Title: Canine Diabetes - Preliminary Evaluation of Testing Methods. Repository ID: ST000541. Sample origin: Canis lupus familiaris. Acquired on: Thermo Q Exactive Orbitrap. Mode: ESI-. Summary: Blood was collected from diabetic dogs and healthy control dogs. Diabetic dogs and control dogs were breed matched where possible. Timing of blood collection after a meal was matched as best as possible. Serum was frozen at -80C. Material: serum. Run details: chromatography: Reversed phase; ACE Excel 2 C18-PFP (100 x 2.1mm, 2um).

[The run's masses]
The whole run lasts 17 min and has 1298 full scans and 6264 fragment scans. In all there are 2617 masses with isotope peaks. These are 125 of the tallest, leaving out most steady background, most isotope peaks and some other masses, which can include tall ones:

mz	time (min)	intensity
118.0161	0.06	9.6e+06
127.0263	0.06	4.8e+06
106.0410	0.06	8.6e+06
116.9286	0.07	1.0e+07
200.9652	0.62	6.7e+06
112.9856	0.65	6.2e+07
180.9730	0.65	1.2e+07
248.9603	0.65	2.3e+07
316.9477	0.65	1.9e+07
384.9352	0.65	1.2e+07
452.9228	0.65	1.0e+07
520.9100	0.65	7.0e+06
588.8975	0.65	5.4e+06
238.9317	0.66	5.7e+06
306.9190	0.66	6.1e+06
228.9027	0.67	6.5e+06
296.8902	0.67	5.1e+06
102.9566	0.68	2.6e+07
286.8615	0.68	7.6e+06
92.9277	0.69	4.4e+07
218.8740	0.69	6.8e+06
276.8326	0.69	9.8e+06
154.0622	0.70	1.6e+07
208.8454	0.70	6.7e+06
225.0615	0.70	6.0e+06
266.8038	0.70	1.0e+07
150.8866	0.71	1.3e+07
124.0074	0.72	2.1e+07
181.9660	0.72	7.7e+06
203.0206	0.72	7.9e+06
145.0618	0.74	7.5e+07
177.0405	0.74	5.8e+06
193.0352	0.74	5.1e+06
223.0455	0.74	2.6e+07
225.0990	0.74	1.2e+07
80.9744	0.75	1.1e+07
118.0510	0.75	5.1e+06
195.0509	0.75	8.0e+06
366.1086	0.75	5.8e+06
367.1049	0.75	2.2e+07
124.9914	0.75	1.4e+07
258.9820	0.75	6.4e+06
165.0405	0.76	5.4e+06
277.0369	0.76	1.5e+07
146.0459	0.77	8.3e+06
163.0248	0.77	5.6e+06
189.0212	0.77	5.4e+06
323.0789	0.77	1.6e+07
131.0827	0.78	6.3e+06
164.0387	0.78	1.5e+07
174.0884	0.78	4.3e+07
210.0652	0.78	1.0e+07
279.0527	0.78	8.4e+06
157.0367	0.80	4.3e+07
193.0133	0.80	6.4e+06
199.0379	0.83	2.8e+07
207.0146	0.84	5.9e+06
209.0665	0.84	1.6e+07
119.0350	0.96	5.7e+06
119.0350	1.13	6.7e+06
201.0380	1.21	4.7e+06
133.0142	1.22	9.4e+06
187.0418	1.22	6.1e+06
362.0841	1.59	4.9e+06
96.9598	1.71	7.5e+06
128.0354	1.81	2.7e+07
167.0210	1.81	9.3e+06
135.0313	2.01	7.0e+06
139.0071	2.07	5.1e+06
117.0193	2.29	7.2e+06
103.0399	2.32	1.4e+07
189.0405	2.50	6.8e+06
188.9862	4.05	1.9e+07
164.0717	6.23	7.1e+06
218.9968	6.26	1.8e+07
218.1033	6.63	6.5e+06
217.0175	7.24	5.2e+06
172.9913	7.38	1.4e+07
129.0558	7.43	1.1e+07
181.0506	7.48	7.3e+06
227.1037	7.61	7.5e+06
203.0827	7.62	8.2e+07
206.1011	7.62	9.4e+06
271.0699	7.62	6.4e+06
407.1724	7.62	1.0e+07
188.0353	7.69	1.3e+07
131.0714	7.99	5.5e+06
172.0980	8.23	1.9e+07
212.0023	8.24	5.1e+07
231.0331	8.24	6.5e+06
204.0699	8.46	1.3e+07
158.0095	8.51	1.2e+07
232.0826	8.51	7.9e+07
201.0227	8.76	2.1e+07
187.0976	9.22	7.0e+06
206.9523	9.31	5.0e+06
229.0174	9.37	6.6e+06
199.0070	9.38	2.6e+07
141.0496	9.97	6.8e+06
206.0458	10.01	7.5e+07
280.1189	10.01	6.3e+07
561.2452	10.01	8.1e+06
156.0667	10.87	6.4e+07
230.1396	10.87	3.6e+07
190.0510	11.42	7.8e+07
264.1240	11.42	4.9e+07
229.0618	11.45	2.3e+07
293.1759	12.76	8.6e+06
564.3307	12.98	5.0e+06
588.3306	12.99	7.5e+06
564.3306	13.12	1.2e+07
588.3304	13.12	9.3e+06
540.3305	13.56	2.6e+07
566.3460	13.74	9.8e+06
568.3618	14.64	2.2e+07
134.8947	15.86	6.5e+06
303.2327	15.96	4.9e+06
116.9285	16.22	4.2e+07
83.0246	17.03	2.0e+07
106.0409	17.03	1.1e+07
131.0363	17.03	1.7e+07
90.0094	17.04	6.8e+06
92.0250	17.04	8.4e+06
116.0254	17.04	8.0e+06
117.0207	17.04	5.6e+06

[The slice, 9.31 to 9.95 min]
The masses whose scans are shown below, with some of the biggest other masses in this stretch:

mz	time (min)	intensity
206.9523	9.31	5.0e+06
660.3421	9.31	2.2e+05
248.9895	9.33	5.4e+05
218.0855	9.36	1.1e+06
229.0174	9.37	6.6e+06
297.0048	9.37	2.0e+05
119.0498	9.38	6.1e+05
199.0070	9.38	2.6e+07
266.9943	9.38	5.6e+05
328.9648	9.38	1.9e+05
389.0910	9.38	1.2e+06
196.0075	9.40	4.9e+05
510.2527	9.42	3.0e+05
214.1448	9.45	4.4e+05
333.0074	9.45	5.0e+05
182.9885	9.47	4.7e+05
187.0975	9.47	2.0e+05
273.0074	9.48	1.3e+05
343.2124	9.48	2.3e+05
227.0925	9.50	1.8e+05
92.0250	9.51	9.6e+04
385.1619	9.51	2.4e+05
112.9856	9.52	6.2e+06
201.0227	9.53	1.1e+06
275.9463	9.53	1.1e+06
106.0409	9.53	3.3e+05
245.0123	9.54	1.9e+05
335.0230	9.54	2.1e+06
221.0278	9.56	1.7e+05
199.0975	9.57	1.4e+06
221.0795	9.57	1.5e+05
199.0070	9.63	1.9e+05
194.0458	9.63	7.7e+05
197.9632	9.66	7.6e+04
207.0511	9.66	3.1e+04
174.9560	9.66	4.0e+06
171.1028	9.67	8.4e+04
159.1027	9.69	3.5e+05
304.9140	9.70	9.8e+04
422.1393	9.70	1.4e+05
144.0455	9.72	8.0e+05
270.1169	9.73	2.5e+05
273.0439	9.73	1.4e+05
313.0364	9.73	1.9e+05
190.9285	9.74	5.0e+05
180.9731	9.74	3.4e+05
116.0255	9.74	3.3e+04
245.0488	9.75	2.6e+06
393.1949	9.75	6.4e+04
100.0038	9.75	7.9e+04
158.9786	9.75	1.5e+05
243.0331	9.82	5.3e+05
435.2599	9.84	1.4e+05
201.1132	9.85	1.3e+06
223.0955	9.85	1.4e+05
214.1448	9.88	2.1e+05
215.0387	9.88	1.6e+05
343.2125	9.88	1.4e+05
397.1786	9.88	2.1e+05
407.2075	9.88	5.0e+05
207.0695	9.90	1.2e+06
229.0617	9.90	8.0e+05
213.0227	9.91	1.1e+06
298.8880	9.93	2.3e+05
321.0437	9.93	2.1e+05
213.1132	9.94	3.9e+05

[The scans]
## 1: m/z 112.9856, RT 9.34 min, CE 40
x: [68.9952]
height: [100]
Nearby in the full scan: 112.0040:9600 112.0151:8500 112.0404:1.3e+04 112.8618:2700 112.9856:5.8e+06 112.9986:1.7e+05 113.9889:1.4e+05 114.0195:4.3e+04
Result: Likely Trifluoroacetic acid, O=C(O)C(F)(F)F (C2HF3O2, [M-H]-). Confidence 0.81.
Chance of each structure for C2HF3O2 [M-H]-:
- Trifluoroacetic acid, O=C(O)C(F)(F)F 0.81
- none of these 0.19
Fragment ions:
- m/z 68.9952 CF3- loss of CO2

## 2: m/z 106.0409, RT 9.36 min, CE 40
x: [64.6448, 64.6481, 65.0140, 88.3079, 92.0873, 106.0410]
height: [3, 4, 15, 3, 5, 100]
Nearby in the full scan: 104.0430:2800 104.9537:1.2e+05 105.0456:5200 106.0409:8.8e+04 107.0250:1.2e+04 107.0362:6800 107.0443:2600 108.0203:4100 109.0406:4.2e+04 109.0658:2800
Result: Likely formula C5H5N3 ([M-H]-, ion C5H4N3-).

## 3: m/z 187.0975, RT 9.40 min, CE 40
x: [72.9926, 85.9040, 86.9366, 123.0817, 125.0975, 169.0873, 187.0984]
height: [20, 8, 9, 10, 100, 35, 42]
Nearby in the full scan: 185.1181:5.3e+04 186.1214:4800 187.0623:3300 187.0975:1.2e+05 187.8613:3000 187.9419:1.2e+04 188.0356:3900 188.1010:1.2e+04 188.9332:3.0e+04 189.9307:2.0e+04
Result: Likely formula C9H16O4 ([M-H]-, ion C9H15O4-). Confidence 0.98.
Chance of each structure for C9H16O4 [M-H]-:
- CCCCCC(=O)CC(O)C(=O)O (in silico) 0.15
- Azelaic acid, O=C(O)CCCCCCCC(=O)O 0.12
- none of these 0.73
Fragment ions:
- m/z 187.0984 C9H15O4- (precursor)
- m/z 169.0873 C9H13O3- loss of H2O
- m/z 125.0975 C8H13O- loss of CH2O3
- m/z 123.0817 C8H11O- loss of CH2O2 + H2O
- m/z 72.9926 C2HO3-

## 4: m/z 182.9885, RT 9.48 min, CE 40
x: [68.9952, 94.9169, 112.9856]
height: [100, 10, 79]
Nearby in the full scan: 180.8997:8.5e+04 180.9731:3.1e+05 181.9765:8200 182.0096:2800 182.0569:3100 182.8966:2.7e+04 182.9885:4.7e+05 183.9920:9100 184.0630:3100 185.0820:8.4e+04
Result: The ion is C3HF6O2-. Confidence 0.99.
Fragment ions:
- m/z 112.9856 C2F3O2- loss of CHF3
- m/z 68.9952 CF3-

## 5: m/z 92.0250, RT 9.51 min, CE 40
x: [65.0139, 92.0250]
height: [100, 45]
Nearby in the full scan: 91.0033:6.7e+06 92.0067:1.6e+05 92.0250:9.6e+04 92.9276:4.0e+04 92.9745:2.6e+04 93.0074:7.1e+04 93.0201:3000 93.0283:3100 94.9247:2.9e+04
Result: Likely formula C4H3N3 ([M-H]-, ion C4H2N3-). Confidence 0.99.
Chance of each structure for C4H3N3 [M-H]-:
- 2-(aminomethylidene)propanedinitrile, N#CC(C#N)=CN 0.29
- 2-aminobut-2-enedinitrile, N#CC=C(N)C#N 0.05
- 1H-pyrazole-4-carbonitrile, N#Cc1cn[nH]c1 0.04
- none of these 0.62
Fragment ions:
- m/z 92.0250 C4H2N3- (precursor)
- m/z 65.0139 C3HN2- loss of HCN

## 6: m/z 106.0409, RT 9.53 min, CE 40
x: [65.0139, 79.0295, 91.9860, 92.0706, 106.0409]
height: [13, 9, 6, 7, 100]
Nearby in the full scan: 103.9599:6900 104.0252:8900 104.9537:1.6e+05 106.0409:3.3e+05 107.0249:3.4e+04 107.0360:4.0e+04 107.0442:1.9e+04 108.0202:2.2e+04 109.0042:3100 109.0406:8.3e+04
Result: Likely formula C5H5N3 ([M-H]-, ion C5H4N3-). Confidence 0.93.
Fragment ions:
- m/z 106.0409 C5H4N3- (precursor)
- m/z 79.0295 C4H3N2- loss of HCN
- m/z 65.0139 C3HN2- loss of C2H3N

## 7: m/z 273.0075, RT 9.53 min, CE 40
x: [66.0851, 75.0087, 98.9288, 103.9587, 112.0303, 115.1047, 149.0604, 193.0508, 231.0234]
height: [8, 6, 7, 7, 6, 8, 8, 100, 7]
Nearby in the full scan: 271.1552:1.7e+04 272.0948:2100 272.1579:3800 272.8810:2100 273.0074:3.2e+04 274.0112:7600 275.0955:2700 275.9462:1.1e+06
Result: Best ion formula, uncertain: C10H9O7S-. Confidence 0.51.
Chance of each structure for C10H10O7S [M-H]-:
- ferulic acid 4-sulfate, COc1cc(C=CC(=O)O)ccc1OS(=O)(=O)O 0.29
- none of these 0.71
Fragment ions:
- m/z 193.0508 C10H9O4- loss of SO3
- m/z 149.0604 C9H9O2-
- m/z 75.0087 C2H3O3-

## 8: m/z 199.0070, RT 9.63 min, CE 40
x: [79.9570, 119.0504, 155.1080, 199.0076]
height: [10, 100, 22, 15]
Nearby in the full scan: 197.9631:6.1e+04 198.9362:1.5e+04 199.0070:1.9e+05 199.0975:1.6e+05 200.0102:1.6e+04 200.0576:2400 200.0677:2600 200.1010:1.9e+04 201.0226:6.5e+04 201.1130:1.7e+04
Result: Likely formula C8H8O4S ([M-H]-, ion C8H7O4S-). Confidence 0.99. Likely class: Organic sulfuric acids and derivatives.
Chance of each structure for C8H8O4S [M-H]-:
- (3-ethenylphenyl)oxidanesulfonic acid, C=Cc1cccc(OS(=O)(=O)O)c1 0.19
- 4-vinylphenol sulfate, C=Cc1ccc(OS(=O)(=O)O)cc1 0.10
- 2-phenylethenyl hydrogen sulfate, O=S(=O)(O)OC=Cc1ccccc1 0.04
- none of these 0.67
Fragment ions:
- m/z 199.0076 C8H7O4S- (precursor)
- m/z 119.0504 C8H7O- loss of SO3

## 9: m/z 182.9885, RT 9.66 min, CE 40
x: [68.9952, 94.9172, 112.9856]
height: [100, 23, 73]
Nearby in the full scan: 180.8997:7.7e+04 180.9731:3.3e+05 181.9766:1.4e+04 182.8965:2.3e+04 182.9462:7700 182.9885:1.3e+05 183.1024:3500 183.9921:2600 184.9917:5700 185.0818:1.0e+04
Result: The ion is C3HF6O2-. Confidence 0.99.
Fragment ions:
- m/z 112.9856 C2F3O2- loss of CHF3
- m/z 68.9952 CF3-

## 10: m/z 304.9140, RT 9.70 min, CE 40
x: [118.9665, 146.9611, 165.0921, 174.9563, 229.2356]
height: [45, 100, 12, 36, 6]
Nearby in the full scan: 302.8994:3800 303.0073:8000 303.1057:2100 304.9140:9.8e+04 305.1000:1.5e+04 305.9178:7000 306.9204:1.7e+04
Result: Likely inorganic or metal-containing ion. This scan alone may not settle the call. Confidence 0.78.

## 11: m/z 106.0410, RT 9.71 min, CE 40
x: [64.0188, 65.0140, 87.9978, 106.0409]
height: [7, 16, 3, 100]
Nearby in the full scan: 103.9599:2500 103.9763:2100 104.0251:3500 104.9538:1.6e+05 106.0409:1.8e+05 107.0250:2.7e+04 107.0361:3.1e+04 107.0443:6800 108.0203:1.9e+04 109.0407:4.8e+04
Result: Likely formula C5H5N3 ([M-H]-, ion C5H4N3-). Confidence 0.94.
Fragment ions:
- m/z 106.0409 C5H4N3- (precursor)
- m/z 65.0140 C3HN2- loss of C2H3N
- m/z 64.0188 C4H2N- loss of CH2N2

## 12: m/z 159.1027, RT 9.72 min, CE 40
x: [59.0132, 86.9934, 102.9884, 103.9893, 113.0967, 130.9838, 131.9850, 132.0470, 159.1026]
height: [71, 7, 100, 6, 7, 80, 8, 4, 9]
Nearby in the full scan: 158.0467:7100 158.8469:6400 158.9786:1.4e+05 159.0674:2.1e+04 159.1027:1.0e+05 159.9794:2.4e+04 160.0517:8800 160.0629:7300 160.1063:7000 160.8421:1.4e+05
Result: Best ion formula, uncertain: C8H15O3-. Much of the strong signal is not assigned to this ion. The spectrum may be mixed.

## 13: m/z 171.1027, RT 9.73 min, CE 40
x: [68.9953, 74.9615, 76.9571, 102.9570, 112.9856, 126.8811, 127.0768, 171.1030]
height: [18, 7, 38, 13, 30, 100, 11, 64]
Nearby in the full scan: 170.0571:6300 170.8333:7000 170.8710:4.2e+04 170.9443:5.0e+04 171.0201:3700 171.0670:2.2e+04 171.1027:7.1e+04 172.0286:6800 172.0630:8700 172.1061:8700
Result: Best ion formula, uncertain: C9H15O3-. The call may need more than this one scan. Much of the strong signal is not assigned to this ion. The spectrum may be mixed.

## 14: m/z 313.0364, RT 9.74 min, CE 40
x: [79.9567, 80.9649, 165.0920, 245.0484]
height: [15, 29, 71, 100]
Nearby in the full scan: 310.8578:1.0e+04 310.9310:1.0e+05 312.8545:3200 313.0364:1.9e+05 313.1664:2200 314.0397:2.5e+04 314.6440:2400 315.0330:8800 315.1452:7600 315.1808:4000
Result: Likely formula C10H14O5S ([M-H+HCOONa]-, ion C11H14NaO7S-). This ion alone may not settle the call. Confidence 0.83.
Fragment ions:
- m/z 245.0484 C10H13O5S- loss of CHNaO2
- m/z 165.0920 C10H13O2-
- m/z 80.9649 HO3S-

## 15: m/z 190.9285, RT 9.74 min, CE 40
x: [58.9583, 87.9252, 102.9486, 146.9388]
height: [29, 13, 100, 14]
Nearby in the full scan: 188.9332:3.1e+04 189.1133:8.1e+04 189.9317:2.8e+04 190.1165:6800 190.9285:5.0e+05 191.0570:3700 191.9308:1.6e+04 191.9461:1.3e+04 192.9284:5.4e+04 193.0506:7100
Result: Likely inorganic or metal-containing ion. Confidence 0.80.

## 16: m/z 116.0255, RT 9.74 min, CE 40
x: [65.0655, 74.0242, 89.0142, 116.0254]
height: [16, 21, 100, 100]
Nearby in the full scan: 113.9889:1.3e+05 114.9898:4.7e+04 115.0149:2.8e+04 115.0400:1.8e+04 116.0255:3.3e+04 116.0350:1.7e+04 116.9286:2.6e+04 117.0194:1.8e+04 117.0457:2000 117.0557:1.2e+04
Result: Likely formula C6H3N3 ([M-H]-, ion C6H2N3-). Confidence 0.99.
Chance of each structure for C6H3N3 [M-H]-:
- prop-2-ene-1,1,3-tricarbonitrile, N#CC=CC(C#N)C#N 0.05
- 1H-pyrrole-3,4-dicarbonitrile, N#Cc1c[nH]cc1C#N 0.04
- prop-1-ene-1,1,2-tricarbonitrile, CC(C#N)=C(C#N)C#N 0.03
- none of these 0.88

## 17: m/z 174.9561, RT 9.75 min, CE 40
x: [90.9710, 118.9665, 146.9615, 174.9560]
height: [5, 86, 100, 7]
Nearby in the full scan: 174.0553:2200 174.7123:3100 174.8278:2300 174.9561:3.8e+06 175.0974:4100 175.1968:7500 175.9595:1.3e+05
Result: Reads as calcium adduct ion (CaC3H3O6-). Confidence 0.89.

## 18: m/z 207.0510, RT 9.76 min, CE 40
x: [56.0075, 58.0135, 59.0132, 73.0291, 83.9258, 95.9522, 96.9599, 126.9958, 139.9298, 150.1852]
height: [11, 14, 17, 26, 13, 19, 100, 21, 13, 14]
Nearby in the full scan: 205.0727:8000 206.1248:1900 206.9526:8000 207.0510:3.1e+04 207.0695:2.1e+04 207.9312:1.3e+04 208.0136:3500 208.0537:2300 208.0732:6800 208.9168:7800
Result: Best ion formula, uncertain: C7H11O7-. Much of the strong signal is not assigned to this ion.

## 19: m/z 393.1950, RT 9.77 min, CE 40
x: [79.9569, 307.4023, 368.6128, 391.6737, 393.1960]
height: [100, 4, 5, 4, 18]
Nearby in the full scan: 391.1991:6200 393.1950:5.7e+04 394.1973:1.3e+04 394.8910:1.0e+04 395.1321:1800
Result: Likely formula C18H34O7S ([M-H]-, ion C18H33O7S-). This scan alone may not settle the call. Confidence 0.75.

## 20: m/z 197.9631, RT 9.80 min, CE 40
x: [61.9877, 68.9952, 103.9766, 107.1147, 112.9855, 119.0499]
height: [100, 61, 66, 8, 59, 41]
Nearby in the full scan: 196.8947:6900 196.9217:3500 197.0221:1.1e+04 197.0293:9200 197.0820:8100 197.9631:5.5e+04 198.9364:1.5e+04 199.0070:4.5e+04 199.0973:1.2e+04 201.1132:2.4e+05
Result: Reads as salt cluster ion (C2NO5F3Na-). Confidence 0.97.

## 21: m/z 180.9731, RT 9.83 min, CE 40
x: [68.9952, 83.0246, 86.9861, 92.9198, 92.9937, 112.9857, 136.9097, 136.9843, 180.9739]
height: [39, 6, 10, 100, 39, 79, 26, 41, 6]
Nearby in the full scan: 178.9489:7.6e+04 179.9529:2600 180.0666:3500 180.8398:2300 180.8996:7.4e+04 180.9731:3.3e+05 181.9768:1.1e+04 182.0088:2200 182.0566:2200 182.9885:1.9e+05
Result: The ion is C3HF3NaO4-. This ion alone may not settle the call. Confidence 0.92.
Fragment ions:
- m/z 180.9739 C3HF3NaO4- (precursor)
- m/z 112.9857 C2F3O2- loss of CHNaO2
- m/z 86.9861 CHFNaO2- loss of C2F2O2
- m/z 68.9952 CF3-

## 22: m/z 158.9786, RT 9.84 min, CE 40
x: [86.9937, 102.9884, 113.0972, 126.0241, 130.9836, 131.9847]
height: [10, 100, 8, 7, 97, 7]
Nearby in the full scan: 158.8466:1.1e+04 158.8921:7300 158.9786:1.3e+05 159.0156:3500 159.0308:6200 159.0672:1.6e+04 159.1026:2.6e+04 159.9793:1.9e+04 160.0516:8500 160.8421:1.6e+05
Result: Neutral losses: CO to 130.9836. No confident formula. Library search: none.

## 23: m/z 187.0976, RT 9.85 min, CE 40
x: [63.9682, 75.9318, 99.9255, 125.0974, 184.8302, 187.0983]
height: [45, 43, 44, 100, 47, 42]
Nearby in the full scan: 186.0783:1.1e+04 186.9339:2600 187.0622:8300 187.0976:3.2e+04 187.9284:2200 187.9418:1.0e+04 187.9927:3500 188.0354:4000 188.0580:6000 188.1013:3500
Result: Likely formula C9H16O4 ([M-H]-, ion C9H15O4-). Much of the strong signal is not assigned to this ion.

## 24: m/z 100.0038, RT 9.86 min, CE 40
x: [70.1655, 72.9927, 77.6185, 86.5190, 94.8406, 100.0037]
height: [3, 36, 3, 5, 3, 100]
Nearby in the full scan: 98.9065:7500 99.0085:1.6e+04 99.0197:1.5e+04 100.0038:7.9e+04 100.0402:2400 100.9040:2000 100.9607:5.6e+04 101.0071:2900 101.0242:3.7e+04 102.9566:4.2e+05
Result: The ion is C3H2NO3-. This scan alone may not settle the call. Confidence 0.93.
Fragment ions:
- m/z 100.0037 C3H2NO3- (precursor)
- m/z 72.9927 C2HO3- loss of HCN

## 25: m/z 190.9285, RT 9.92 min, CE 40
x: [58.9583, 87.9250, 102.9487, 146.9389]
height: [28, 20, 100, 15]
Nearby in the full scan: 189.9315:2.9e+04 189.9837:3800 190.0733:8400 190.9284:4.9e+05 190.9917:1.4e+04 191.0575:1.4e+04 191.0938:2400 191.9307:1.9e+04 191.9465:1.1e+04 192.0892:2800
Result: Likely inorganic or metal-containing ion. Confidence 0.80.

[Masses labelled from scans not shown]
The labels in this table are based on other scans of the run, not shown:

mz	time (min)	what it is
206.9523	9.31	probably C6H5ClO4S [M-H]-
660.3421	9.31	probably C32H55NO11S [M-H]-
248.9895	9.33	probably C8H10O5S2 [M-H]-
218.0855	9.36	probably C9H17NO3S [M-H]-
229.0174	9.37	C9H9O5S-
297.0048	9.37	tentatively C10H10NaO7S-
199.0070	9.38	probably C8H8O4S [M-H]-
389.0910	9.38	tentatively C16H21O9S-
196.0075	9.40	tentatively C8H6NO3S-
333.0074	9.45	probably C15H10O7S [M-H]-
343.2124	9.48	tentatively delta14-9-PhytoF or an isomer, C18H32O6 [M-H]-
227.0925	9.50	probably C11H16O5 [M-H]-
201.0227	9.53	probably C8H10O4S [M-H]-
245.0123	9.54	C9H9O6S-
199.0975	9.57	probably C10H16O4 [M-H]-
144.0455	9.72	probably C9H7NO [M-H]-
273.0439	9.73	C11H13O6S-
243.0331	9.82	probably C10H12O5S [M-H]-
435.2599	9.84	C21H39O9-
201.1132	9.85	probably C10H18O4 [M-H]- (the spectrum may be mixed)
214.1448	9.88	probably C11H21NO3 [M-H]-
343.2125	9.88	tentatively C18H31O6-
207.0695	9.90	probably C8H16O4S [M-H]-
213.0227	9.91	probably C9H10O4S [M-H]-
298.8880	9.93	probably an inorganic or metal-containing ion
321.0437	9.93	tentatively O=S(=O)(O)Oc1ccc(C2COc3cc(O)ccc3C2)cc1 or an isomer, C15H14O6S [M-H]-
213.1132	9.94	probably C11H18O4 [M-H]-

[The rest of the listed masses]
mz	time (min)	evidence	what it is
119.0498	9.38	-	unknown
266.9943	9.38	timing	probably [M-H+HCOONa]- of the molecule that gives 199.0070 (C8H8O4S)
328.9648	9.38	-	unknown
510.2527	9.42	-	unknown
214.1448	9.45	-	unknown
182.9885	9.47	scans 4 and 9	C3HF6O2-
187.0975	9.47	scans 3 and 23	probably C9H16O4 [M-H]-
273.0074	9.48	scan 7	tentatively C10H9O7S-
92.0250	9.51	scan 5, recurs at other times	probably C4H3N3 [M-H]- (perhaps background, or a peak's tail)
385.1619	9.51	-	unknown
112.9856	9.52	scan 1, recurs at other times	likely Trifluoroacetic acid, C2HF3O2 [M-H]-, usually a lab contaminant (perhaps background, or a peak's tail)
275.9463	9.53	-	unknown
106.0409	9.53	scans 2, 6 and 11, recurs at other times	probably C5H5N3 [M-H]- (perhaps background, or a peak's tail)
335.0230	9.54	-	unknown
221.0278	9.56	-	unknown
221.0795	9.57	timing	probably [M+Na-2H]- of the molecule that gives 199.0975 (C10H16O4)
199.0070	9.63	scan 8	probably C8H8O4S [M-H]-
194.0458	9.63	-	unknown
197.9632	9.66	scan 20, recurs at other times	probably a salt cluster ion (perhaps background, or a peak's tail)
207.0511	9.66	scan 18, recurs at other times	tentatively C7H11O7- (the spectrum may be mixed) (perhaps background, or a peak's tail)
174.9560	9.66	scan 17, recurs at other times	probably a calcium adduct ion (perhaps background, or a peak's tail)
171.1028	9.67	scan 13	tentatively C9H15O3- (the spectrum may be mixed)
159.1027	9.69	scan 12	tentatively C8H15O3- (the spectrum may be mixed)
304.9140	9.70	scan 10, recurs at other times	probably an inorganic or metal-containing ion (perhaps background, or a peak's tail)
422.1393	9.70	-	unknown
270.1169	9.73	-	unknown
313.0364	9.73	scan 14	probably C10H14O5S [M-H+HCOONa]-
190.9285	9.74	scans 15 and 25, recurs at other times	probably an inorganic or metal-containing ion (perhaps background, or a peak's tail)
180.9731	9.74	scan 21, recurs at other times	probably C3HF3NaO4- (perhaps background, or a peak's tail)
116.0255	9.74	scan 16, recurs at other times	probably C6H3N3 [M-H]- (perhaps background, or a peak's tail)
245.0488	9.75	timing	probably [M-H]- of the molecule that gives 313.0364 (C10H14O5S)
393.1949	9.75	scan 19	probably C18H34O7S [M-H]-
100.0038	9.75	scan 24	probably C3H2NO3-
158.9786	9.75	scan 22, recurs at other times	unknown (perhaps background, or a peak's tail)
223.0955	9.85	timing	probably [M+Na-2H]- of the molecule that gives 201.1132 (C10H18O4)
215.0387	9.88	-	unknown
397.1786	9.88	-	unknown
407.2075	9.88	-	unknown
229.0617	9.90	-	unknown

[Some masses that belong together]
- At 9.38 min, 2 masses probably come from one molecule, C8H8O4S: 199.0070 [M-H]- and 266.9943 [M-H+HCOONa]-.
- At 9.57 min, 2 masses probably come from one molecule, C10H16O4: 199.0975 [M-H]- and 221.0795 [M+Na-2H]-.
- At 9.73 min, 2 masses probably come from one molecule, C10H14O5S: 313.0364 [M-H+HCOONa]- and 245.0488 [M-H]-.
- At 9.85 min, 2 masses probably come from one molecule, C10H18O4: 201.1132 [M-H]- and 223.0955 [M+Na-2H]-.